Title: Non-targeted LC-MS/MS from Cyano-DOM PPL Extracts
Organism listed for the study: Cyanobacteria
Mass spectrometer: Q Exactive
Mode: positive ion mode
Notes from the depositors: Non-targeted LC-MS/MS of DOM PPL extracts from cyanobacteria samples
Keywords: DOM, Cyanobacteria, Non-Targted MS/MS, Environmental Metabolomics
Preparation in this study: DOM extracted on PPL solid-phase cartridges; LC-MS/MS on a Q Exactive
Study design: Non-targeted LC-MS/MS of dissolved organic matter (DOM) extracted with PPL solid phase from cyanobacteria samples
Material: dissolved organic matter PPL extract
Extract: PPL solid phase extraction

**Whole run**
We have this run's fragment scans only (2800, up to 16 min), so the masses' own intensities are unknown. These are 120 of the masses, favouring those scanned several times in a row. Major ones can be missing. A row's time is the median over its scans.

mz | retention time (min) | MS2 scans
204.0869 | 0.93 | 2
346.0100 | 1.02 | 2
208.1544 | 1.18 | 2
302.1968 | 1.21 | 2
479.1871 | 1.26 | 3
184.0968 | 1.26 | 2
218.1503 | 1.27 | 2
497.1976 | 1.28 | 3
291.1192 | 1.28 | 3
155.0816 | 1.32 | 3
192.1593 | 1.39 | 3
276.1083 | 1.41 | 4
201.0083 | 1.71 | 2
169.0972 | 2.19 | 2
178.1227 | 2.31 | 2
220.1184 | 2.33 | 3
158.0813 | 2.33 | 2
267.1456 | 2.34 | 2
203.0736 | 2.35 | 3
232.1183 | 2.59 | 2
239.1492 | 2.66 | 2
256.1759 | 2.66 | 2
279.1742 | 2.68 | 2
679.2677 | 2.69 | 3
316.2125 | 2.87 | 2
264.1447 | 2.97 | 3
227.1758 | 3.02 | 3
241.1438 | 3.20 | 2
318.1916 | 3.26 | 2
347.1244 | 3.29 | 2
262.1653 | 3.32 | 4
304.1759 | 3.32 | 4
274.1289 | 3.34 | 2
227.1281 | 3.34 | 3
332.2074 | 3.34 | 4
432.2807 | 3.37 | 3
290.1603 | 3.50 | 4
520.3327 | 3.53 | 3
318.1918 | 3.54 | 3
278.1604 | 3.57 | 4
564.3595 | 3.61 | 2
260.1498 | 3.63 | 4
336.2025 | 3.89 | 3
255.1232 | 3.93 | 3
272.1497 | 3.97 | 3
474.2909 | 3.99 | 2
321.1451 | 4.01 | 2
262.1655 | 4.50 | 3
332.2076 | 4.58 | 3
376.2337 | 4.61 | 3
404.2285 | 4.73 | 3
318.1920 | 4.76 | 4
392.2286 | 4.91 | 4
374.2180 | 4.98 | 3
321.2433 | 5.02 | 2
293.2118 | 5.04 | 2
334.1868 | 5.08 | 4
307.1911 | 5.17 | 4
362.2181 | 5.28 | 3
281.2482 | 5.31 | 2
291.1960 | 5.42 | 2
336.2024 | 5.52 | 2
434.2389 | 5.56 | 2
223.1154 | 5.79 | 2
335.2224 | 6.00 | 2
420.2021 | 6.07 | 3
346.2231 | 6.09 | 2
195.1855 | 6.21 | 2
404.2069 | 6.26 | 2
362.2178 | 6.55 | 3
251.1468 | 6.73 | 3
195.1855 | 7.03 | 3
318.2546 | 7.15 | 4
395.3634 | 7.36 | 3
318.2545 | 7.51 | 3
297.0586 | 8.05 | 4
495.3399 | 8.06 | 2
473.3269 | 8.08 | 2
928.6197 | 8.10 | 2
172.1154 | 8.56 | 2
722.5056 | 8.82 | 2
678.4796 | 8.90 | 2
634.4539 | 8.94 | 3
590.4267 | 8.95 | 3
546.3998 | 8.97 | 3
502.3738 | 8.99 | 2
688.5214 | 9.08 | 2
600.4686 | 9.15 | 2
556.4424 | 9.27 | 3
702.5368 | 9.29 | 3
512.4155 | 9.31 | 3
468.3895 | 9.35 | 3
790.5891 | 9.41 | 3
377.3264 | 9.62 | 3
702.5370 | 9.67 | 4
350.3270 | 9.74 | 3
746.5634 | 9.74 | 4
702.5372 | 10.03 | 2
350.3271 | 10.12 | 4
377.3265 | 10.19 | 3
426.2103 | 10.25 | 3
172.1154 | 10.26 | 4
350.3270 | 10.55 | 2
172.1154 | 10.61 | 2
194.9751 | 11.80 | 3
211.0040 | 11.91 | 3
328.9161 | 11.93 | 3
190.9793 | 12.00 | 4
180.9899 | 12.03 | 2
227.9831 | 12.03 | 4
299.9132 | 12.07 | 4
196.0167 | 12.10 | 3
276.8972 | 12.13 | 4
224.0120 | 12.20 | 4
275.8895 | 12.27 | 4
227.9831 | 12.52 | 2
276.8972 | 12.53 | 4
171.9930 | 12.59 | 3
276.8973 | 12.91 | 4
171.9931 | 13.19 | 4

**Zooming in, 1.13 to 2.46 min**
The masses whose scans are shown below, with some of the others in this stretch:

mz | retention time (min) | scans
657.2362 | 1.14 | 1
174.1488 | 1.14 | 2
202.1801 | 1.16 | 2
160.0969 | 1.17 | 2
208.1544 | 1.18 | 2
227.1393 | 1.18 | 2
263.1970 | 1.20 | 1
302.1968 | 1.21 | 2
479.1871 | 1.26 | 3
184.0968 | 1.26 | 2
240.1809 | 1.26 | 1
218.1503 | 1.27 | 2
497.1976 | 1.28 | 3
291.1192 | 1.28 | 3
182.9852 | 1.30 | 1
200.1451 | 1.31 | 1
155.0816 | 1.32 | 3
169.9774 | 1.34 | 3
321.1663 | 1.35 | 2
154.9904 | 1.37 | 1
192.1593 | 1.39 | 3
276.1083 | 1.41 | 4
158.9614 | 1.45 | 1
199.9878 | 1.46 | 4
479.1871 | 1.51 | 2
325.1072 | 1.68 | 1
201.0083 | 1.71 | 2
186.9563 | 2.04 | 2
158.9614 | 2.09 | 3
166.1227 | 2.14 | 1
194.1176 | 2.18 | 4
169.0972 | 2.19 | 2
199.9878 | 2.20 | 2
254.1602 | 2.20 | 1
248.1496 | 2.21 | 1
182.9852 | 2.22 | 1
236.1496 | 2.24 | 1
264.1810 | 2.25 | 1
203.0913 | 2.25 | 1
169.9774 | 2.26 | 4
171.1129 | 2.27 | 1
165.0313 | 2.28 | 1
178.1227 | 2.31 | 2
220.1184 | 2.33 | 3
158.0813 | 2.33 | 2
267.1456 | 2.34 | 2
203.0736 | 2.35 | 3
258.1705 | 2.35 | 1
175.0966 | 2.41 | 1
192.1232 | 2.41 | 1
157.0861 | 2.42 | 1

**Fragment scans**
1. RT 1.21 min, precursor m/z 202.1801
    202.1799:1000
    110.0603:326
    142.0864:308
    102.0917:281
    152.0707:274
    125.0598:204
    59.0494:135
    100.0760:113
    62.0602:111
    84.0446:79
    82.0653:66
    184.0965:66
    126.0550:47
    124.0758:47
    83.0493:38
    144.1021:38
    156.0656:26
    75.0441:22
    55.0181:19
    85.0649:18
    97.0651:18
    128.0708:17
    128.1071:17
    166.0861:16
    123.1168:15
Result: Tentative composition C11H24NO2+.

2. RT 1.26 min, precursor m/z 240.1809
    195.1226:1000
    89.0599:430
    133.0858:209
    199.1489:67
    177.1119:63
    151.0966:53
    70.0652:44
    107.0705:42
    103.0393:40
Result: [M+NH4]+ of C10H22O5, probably 3,6,9,12-Tetraoxatetradecan-1-ol, CCOCCOCCOCCOCCO. Class: Organooxygen compounds.
Peak assignments:
  195.1226 C8H19O5+ loss of C2H7N
  177.1119 C8H17O4+
  151.0966 C6H15O4+ (piece *OCCOCCOCCO)
  107.0705 C4H11O3+ (piece *OCCOCCO)
  103.0393 C4H7O3+
  89.0599 C4H9O2+
Chance of each structure for C10H22O5 [M+NH4]+:
  3,6,9,12-Tetraoxatetradecan-1-ol, CCOCCOCCOCCOCCO: 0.71
  something else: 0.29

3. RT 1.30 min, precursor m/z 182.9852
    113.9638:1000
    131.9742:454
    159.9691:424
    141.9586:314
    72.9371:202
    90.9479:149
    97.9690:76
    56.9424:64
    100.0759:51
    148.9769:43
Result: Likely inorganic or metal-containing ion.

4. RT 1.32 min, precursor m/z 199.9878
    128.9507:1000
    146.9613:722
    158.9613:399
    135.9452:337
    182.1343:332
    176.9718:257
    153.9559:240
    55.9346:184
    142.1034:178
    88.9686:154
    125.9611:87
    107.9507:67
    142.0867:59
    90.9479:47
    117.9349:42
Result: Likely inorganic or metal-containing ion.

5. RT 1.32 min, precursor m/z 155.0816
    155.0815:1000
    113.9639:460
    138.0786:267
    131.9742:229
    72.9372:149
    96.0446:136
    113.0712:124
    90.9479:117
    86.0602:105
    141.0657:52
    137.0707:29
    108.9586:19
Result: C7H11N2O2+; most likely C7H10N2O2 as [M+H]+. No structure assigned.

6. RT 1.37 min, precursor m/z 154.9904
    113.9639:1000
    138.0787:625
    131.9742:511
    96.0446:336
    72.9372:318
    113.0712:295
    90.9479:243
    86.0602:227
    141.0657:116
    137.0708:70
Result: Likely iron adduct ion: FeC4H7N2O+.

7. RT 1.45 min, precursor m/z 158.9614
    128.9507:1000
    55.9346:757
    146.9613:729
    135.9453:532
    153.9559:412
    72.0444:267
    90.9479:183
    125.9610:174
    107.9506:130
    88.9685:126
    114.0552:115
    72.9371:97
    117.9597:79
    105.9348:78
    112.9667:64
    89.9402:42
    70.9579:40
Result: Likely salt cluster ion.

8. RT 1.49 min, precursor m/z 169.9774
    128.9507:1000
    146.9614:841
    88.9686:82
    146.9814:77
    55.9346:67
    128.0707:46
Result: Likely inorganic or metal-containing ion.

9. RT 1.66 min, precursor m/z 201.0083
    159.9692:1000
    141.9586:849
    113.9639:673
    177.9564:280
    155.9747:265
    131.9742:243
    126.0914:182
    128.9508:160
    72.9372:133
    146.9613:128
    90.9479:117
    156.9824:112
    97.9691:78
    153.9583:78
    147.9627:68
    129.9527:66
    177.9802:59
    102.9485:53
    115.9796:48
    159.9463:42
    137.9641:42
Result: Likely inorganic or metal-containing ion.

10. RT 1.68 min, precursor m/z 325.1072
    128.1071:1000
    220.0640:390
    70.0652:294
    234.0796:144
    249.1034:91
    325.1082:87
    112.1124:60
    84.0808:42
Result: Fragments with one fitting formula: 128.1071 C7H14NO+, 112.1124 C7H14N+, 70.0652 C4H8N+. Possible markers: 70.0652 (proline immonium). Tentative formulas, best first: C11H21N2O7S+ 0.35.

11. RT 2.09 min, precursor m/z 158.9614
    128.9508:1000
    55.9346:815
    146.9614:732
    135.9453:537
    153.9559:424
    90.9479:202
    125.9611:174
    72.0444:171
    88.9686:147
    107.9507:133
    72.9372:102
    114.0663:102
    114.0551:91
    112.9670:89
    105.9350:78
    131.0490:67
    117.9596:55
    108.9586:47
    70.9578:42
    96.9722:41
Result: Likely salt cluster ion.

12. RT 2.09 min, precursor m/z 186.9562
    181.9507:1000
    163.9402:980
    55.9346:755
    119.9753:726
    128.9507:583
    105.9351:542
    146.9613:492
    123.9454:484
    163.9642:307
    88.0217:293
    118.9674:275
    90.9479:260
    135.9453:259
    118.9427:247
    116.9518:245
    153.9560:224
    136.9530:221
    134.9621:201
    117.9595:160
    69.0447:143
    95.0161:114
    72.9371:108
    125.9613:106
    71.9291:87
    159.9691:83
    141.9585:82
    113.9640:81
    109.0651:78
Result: Likely inorganic or metal-containing ion.

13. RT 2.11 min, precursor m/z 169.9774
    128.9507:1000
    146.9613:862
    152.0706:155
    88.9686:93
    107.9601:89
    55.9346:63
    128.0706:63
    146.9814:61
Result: Likely inorganic or metal-containing ion.

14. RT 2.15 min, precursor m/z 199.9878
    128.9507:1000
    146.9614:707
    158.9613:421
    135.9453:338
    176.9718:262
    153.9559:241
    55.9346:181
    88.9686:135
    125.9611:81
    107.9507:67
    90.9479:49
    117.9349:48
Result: Likely inorganic or metal-containing ion.

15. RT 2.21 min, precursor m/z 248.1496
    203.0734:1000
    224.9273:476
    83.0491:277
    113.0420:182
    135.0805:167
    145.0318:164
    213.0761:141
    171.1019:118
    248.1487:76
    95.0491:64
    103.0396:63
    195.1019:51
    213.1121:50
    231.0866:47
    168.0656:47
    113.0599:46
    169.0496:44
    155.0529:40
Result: Tentative composition C11H22NO5+. Much of the strong signal is not assigned to this ion.

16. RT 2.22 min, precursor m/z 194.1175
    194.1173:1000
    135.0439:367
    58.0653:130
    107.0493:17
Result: Tentatively (4-carboxyphenyl)methyl-trimethylazanium, C[N+](C)(C)Cc1ccc(C(=O)O)cc1 or a related isomer (C11H16NO2, [M]+).
Peak assignments:
  194.1173 C11H16NO2+ precursor
  135.0439 C8H7O2+ loss of C3H9N
  107.0493 C7H7O+ loss of C4H9NO
  58.0653 C3H8N+
Chance of each structure for C11H16NO2 [M]+:
  (4-carboxyphenyl)methyl-trimethylazanium, C[N+](C)(C)Cc1ccc(C(=O)O)cc1: 0.35
  (3-carboxyphenyl)methyl-trimethylazanium, C[N+](C)(C)Cc1cccc(C(=O)O)c1: 0.06
  something else: 0.59

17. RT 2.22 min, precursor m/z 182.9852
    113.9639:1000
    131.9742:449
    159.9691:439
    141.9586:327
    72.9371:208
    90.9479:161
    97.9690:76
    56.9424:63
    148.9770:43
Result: Likely inorganic or metal-containing ion.

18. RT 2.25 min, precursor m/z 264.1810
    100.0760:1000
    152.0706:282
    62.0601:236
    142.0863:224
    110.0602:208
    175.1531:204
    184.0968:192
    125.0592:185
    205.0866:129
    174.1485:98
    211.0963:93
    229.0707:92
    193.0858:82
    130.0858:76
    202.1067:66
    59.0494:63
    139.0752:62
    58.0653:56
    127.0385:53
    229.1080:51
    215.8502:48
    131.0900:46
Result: Tentative composition C12H26NO5+. This scan alone may not settle the call.
Peak assignments:
  202.1067 C9H16NO4+
  184.0968 C9H14NO3+
  174.1485 C9H20NO2+ loss of C3H6O3
  142.0863 C7H12NO2+
  139.0752 C8H11O2+
  130.0858 C6H12NO2+
  127.0385 C6H7O3+
  125.0592 C7H9O2+
  110.0602 C6H8NO+
  100.0760 C5H10NO+
  62.0601 C2H8NO+
  59.0494 C3H7O+
  58.0653 C3H8N+

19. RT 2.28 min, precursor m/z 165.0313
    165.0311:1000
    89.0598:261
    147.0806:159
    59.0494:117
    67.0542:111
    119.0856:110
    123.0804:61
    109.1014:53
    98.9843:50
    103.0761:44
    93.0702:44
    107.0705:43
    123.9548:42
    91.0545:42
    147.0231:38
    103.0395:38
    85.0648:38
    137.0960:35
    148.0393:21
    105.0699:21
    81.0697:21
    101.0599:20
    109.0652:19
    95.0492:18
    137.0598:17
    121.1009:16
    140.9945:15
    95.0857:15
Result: Mass differences fit HPO3 to 85.0648, H3PO4 to 67.0542. Fragments with one fitting formula: 103.0395 C4H7O3+, 101.0599 C5H9O2+, 89.0598 C4H9O2+, 81.0697 C6H9+, 67.0542 C5H7+, 59.0494 C3H7O+. Possible markers: 89.0598 (polyethylene glycol unit).

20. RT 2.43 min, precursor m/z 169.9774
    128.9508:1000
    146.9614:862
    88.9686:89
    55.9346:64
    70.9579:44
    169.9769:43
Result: Likely inorganic or metal-containing ion.

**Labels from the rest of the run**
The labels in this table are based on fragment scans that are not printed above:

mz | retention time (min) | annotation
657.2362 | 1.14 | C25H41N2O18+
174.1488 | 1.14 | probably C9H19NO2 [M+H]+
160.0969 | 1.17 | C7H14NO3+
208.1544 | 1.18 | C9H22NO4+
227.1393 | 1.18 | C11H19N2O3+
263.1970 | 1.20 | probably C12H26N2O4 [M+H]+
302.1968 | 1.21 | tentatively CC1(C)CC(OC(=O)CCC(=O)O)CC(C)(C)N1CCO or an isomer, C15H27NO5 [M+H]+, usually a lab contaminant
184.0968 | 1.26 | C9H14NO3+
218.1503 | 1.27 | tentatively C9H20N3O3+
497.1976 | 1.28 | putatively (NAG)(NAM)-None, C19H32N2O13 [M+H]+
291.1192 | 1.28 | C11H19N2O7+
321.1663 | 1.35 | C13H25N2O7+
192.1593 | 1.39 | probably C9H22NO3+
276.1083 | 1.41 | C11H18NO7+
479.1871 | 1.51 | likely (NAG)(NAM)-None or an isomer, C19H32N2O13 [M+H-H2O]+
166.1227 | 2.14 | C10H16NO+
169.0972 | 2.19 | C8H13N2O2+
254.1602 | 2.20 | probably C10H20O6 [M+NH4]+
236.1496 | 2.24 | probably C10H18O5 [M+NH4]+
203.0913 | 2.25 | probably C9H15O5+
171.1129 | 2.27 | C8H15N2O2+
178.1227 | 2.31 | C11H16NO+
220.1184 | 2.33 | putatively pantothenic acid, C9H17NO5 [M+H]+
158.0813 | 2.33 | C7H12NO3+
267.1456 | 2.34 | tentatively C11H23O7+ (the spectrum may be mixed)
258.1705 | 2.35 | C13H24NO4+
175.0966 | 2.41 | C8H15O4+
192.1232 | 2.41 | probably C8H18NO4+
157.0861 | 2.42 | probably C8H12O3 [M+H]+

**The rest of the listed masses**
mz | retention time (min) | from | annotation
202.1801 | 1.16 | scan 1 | tentatively C11H24NO2+
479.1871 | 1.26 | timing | probably [M+H-H2O]+ of the molecule that gives 497.1976 (putatively (NAG)(NAM)-None)
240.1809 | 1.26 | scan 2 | likely 3,6,9,12-Tetraoxatetradecan-1-ol, C10H22O5 [M+NH4]+, usually a lab contaminant
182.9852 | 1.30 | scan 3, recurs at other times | probably an inorganic or metal-containing ion (perhaps background, or a peak's tail)
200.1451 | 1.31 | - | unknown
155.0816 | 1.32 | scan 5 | probably C7H10N2O2 [M+H]+
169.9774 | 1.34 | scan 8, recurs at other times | probably an inorganic or metal-containing ion (perhaps background, or a peak's tail)
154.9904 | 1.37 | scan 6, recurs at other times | probably an iron adduct ion (perhaps background, or a peak's tail)
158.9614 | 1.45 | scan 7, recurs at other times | probably a salt cluster ion (perhaps background, or a peak's tail)
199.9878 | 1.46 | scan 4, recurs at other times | probably an inorganic or metal-containing ion (perhaps background, or a peak's tail)
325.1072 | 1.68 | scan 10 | unknown
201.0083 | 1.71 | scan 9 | probably an inorganic or metal-containing ion
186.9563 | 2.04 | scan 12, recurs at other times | probably an inorganic or metal-containing ion (perhaps background, or a peak's tail)
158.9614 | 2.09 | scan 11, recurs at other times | probably a salt cluster ion (perhaps background, or a peak's tail)
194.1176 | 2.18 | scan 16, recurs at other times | tentatively (4-carboxyphenyl)methyl-trimethylazanium or an isomer, C11H16NO2 [M]+, usually a lab contaminant (perhaps background, or a peak's tail)
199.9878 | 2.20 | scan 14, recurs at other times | probably an inorganic or metal-containing ion (perhaps background, or a peak's tail)
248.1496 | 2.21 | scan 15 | tentatively C11H22NO5+ (the spectrum may be mixed)
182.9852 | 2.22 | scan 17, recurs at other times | probably an inorganic or metal-containing ion (perhaps background, or a peak's tail)
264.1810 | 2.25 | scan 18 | tentatively C12H26NO5+
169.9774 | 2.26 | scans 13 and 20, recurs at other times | probably an inorganic or metal-containing ion (perhaps background, or a peak's tail)
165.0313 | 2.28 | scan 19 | unknown
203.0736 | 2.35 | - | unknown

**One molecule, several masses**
- At 1.28 min, 2 masses probably come from one molecule, putatively (NAG)(NAM)-None (C19H32N2O13): 497.1976 [M+H]+ and 479.1871 [M+H-H2O]+.